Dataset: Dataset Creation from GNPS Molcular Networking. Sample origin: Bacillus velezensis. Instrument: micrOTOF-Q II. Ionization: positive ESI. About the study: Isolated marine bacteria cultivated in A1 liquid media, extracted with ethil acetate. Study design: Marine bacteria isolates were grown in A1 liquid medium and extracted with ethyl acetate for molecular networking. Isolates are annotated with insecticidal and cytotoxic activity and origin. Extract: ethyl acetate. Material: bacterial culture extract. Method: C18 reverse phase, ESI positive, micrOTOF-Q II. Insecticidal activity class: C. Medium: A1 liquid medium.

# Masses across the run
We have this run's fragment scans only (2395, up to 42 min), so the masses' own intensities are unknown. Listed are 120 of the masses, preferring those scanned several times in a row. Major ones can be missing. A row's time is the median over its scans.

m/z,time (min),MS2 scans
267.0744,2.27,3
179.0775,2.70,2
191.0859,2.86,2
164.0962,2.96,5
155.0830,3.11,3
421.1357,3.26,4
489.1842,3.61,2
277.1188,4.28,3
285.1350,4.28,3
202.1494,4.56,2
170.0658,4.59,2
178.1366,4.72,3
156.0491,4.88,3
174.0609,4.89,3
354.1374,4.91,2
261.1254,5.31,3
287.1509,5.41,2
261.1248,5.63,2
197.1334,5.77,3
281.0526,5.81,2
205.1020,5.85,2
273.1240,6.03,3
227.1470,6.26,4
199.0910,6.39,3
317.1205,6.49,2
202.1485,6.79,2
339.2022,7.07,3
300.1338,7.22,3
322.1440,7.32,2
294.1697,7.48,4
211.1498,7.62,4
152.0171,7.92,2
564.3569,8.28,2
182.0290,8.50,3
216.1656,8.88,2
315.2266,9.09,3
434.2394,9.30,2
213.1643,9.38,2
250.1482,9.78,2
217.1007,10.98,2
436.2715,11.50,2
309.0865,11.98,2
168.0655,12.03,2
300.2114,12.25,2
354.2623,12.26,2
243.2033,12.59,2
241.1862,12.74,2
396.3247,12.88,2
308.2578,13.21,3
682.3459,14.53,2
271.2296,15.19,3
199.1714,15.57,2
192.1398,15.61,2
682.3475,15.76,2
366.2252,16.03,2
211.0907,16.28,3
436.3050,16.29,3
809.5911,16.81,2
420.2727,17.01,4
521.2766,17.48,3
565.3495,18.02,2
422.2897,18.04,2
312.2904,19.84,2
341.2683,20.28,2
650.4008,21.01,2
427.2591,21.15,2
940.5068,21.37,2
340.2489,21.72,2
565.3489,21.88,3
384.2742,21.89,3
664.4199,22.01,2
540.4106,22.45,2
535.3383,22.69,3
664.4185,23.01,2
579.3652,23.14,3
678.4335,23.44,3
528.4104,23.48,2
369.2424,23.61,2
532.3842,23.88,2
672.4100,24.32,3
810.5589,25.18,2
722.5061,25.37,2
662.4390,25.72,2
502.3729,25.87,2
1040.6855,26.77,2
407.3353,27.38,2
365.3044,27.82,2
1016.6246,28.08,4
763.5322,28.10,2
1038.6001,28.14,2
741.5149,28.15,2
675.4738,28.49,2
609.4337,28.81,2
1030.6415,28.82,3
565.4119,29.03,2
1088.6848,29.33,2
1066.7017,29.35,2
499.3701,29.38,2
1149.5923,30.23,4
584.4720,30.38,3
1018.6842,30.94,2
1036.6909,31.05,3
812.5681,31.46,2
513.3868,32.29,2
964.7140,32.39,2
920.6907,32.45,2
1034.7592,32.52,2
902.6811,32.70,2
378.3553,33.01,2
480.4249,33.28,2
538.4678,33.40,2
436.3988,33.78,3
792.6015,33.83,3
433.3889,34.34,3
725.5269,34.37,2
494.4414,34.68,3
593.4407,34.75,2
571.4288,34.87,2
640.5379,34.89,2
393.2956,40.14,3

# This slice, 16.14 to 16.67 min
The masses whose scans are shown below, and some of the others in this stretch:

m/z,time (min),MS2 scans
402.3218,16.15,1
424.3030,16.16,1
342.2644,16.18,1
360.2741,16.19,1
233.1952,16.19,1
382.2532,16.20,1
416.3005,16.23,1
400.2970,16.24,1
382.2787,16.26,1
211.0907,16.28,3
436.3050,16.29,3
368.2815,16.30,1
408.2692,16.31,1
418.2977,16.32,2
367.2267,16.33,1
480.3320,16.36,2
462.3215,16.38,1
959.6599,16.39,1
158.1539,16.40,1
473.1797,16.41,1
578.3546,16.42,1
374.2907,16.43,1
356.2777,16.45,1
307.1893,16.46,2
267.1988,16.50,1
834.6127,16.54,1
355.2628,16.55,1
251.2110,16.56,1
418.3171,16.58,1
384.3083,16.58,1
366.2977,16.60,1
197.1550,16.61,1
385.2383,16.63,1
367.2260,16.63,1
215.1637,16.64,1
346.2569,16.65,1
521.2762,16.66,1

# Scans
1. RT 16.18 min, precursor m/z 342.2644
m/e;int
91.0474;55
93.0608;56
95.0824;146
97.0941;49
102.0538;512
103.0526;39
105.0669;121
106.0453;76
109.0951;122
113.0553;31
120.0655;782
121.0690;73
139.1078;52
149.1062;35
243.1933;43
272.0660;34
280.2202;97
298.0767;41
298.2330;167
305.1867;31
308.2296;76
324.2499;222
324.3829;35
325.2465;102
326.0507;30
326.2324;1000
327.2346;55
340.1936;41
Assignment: Composition C19H36NO4+; not identified further. Class: Carboxylic acids and derivatives.
Fragment ions:
- 102.0538 = C4H8NO2+
- 120.0655 = C4H10NO3+
- 243.1933 = C14H27O3+ (loss of C5H9NO)
- 298.2330 = C17H32NO3+ (loss of C2H4O)
- 324.2499 = C19H34NO3+ (loss of H2O)
- 326.2324 = C18H32NO4+ (loss of CH4)

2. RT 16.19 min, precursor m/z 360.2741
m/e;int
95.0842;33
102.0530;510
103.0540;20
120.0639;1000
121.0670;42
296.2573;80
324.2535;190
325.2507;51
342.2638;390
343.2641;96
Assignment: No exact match. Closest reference: Thr-C15:0, CCCCCCCCCCCCCCC(=O)NC(C(=O)O)C(C)O ([M+H]+ 344.2795), shifted by +15.9949 (+O). Formula C19H37NO5, [M+H]+. Likely change: an extra oxygen (hydroxylated or oxidized form). Treat the relationship as a lead only.
Fragment ions:
- 95.0842 = C7H11+
- 102.0530 = C4H8NO2+
- 120.0639 = C4H10NO3+
- 296.2573 = C18H34NO2+ (loss of CH2O2 + H2O)
- 324.2535 = C19H34NO3+ (loss of 2 H2O)
- 342.2638 = C19H36NO4+ (loss of H2O)

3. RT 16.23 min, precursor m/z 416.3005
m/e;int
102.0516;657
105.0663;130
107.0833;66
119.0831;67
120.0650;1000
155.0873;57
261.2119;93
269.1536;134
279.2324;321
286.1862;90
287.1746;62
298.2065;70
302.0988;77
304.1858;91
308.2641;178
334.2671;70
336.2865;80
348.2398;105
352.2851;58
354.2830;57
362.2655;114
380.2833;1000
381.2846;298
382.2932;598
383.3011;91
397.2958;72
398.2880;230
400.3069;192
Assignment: Best ion formula, uncertain: C22H42NO6+.

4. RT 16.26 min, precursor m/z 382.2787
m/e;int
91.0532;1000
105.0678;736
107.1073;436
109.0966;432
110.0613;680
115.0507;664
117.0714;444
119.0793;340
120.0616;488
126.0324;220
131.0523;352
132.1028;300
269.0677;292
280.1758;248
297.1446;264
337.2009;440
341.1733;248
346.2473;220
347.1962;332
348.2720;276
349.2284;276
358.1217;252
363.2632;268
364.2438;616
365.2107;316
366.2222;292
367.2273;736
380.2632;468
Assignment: Low-mass fragments fit 119.0793 C4H11N2O2+, 110.0613 C6H8NO+.

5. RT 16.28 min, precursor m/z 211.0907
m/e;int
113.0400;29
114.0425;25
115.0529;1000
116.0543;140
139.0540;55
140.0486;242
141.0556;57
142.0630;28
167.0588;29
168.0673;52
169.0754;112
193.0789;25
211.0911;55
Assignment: Tentative formulas, best first: C10H15N2OS+ 0.24.

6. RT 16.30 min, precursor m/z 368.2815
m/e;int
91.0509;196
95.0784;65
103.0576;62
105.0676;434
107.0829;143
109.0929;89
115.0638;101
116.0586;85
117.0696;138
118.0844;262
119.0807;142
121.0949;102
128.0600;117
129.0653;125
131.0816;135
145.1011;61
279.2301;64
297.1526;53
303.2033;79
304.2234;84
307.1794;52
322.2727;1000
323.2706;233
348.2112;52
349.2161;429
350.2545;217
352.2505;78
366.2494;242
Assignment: Best ion formula, uncertain: C21H38NO4+.
Fragment ions:
- 105.0676 = C8H9+
- 117.0696 = C9H9+
- 118.0844 = C5H12NO2+
- 145.1011 = C11H13+
- 279.2301 = C18H31O2+ (loss of C3H7NO2)
- 304.2234 = C19H30NO2+
- 322.2727 = C20H36NO2+ (loss of CH2O2)
- 352.2505 = C20H34NO4+ (loss of CH4)

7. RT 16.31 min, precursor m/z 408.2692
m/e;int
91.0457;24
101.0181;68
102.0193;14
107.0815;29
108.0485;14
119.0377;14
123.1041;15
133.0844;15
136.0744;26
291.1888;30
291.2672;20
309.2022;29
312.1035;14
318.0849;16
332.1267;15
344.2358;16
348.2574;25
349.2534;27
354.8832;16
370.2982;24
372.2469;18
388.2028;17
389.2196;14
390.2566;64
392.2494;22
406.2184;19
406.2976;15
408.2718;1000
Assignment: Precursor loses H2O to 390.2566, 2 H2O to 372.2469. Tentative formulas, best first: C22H38N3O2S+ 0.14.

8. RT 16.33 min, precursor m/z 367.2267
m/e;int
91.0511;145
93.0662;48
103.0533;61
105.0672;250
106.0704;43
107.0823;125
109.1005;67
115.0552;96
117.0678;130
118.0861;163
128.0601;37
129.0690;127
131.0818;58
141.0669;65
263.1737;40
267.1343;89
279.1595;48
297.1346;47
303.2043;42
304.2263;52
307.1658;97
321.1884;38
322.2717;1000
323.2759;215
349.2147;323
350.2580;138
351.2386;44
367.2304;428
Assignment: Precursor loses H2O to 349.2147. Low-mass fragments fit 118.0861 C5H12NO2+.

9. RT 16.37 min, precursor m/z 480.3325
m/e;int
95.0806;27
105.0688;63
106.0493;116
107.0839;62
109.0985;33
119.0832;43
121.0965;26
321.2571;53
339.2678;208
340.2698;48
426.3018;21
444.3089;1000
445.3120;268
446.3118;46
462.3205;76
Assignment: Composition C27H46NO6+; not identified further. Class: Steroids and steroid derivatives.
Fragment ions:
- 105.0688 = C8H9+
- 106.0493 = C3H8NO3+
- 107.0839 = C8H11+
- 119.0832 = C9H11+
- 321.2571 = C24H33+
- 339.2678 = C24H35O+
- 444.3089 = C27H42NO4+ (loss of 2 H2O)
- 462.3205 = C27H44NO5+ (loss of H2O)

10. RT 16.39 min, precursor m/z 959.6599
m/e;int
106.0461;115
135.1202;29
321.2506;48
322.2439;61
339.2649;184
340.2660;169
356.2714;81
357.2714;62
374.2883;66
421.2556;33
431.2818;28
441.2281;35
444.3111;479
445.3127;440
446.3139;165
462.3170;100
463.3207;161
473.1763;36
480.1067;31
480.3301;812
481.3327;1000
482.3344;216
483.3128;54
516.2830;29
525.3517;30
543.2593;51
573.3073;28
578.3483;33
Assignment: Composition C54H91N2O12+; not identified further. Class: Steroids and steroid derivatives.
Fragment ions:
- 321.2506 = C19H33N2O2+
- 357.2714 = C19H37N2O4+
- 374.2883 = C20H40NO5+
- 444.3111 = C27H42NO4+
- 480.3301 = C27H46NO6+
- 543.2593 = C30H39O9+

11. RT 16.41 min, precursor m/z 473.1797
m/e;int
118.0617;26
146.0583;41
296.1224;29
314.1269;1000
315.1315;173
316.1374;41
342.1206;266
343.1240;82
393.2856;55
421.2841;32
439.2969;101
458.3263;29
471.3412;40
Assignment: C26H25N4O5+; most likely C26H24N4O5 as [M+H]+. No structure assigned. Class: Carboxylic acids and derivatives.
Fragment ions:
- 146.0583 = C9H8NO+
- 314.1269 = C20H16N3O+ (loss of C6H9NO4)
- 342.1206 = C21H16N3O2+ (loss of C5H9NO3)

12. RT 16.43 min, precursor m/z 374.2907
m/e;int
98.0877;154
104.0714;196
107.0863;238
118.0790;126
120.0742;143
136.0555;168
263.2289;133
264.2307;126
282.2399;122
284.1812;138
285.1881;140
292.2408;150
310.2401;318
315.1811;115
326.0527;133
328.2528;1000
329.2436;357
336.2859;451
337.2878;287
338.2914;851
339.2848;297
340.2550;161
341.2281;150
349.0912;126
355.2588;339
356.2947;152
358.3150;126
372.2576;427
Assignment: Low-mass fragments fit 107.0863 C8H11+, 104.0714 C4H10NO2+.

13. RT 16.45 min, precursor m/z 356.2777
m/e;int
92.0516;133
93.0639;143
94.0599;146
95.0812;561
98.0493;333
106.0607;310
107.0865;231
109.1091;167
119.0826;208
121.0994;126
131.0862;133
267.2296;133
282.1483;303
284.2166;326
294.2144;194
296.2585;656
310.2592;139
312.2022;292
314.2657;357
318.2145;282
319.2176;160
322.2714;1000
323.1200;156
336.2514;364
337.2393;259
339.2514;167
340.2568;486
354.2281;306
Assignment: Precursor loses NH3 to 339.2514, C2H2O to 314.2657. Low-mass fragments fit 107.0865 C8H11+.

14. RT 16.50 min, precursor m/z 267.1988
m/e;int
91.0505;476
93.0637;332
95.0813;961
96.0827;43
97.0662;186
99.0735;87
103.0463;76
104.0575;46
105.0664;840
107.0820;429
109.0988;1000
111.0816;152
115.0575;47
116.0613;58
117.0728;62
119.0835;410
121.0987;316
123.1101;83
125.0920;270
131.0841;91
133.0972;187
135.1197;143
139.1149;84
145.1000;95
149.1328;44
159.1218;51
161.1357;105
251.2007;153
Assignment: Low-mass fragments fit 111.0816 C7H11O+, 97.0662 C6H9O+.

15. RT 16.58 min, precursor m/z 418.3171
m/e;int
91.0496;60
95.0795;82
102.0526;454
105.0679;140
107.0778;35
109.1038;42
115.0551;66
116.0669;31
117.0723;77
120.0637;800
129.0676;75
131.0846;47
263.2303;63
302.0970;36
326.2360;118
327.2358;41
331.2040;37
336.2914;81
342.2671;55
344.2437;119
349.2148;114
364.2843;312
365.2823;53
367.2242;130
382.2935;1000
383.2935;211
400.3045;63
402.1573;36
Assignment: C22H44NO6+; most likely C22H43NO6 as [M+H]+. No structure assigned. Class: Carboxylic acids and derivatives.
Fragment ions:
- 102.0526 = C4H8NO2+
- 105.0679 = C8H9+
- 115.0551 = C9H7+
- 120.0637 = C4H10NO3+
- 129.0676 = C10H9+
- 131.0846 = C10H11+
- 336.2914 = C21H38NO2+
- 344.2437 = C18H34NO5+ (loss of C4H10O)
- 364.2843 = C22H38NO3+ (loss of 3 H2O)
- 382.2935 = C22H40NO4+ (loss of 2 H2O)
- 400.3045 = C22H42NO5+ (loss of H2O)
Structure candidates for C22H43NO6 [M+H]+, most likely first:
- 0.11 2-(9,10-dihydroxyoctadecanoylamino)-3-hydroxybutanoic acid, CCCCCCCCC(O)C(O)CCCCCCCC(=O)NC(C(=O)O)C(C)O
- 0.89 not listed

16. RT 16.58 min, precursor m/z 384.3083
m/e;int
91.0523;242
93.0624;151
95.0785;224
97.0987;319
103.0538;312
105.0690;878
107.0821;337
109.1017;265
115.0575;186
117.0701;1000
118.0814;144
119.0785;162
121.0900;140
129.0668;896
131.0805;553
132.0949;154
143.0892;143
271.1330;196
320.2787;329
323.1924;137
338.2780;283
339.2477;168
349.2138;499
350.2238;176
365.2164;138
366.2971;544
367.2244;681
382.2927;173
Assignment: Precursor loses H2O to 366.2971, C2H7N to 339.2477. Low-mass fragments fit 109.1017 C8H13+.

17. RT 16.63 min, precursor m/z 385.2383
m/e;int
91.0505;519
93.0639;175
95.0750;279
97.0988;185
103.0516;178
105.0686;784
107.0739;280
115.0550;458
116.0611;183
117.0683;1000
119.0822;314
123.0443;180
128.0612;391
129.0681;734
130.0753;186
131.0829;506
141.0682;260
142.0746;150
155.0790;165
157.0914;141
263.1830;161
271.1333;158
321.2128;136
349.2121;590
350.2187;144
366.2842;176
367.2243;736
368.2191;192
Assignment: Composition C24H33O4+; not identified further.
Fragment ions:
- 105.0686 = C8H9+
- 115.0550 = C9H7+
- 117.0683 = C9H9+
- 123.0443 = C7H7O2+
- 129.0681 = C10H9+
- 141.0682 = C11H9+
- 271.1333 = C17H19O3+ (loss of C7H14O)
- 349.2121 = C24H29O2+ (loss of 2 H2O)
- 367.2243 = C24H31O3+ (loss of H2O)

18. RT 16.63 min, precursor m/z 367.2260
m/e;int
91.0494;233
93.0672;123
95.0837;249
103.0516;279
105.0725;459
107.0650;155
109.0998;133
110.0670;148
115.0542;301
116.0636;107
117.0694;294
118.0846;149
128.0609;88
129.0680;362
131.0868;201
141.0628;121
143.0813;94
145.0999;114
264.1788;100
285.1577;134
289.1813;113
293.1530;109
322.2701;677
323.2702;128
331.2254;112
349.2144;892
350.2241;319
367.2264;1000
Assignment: Best ion formula, uncertain: C24H31O3+.
Fragment ions:
- 95.0837 = C7H11+
- 109.0998 = C8H13+
- 115.0542 = C9H7+
- 117.0694 = C9H9+
- 129.0680 = C10H9+
- 131.0868 = C10H11+
- 145.0999 = C11H13+
- 289.1813 = C18H25O3+ (loss of C6H6)
- 293.1530 = C20H21O2+ (loss of C4H10O)
- 349.2144 = C24H29O2+ (loss of H2O)
- 367.2264 = C24H31O3+ (precursor)

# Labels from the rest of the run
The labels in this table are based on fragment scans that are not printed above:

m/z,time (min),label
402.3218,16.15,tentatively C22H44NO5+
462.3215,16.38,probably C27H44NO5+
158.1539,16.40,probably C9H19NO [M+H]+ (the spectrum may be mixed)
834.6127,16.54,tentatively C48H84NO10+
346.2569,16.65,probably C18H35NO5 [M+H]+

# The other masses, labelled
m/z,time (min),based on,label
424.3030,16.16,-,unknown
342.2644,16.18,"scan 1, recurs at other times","C19H36NO4+ (perhaps background, or a peak's tail)"
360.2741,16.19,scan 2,probably C19H37NO5 [M+H]+
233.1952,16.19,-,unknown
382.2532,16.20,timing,probably [M+Na]+ of the molecule that gives 360.2741 (C19H37NO5)
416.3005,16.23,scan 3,tentatively C22H42NO6+
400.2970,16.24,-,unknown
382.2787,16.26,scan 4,unknown
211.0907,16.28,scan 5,unknown
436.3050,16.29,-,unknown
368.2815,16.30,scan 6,tentatively C21H38NO4+
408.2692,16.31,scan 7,unknown
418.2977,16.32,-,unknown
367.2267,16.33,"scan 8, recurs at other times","unknown (perhaps background, or a peak's tail)"
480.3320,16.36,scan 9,C27H46NO6+
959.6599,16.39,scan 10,C54H91N2O12+
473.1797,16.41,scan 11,probably C26H24N4O5 [M+H]+
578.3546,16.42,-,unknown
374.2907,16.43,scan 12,unknown
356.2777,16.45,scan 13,unknown
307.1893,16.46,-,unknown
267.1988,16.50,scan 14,unknown
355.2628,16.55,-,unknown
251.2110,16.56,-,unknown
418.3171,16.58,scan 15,probably C22H43NO6 [M+H]+
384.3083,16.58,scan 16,unknown
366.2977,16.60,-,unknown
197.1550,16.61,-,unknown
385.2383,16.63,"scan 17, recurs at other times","C24H33O4+ (perhaps background, or a peak's tail)"
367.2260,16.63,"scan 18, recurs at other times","tentatively C24H31O3+ (perhaps background, or a peak's tail)"
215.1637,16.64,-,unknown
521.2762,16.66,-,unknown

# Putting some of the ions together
- At 16.19 min, 2 masses probably come from one molecule, C19H37NO5: 360.2741 [M+H]+ and 382.2532 [M+Na]+.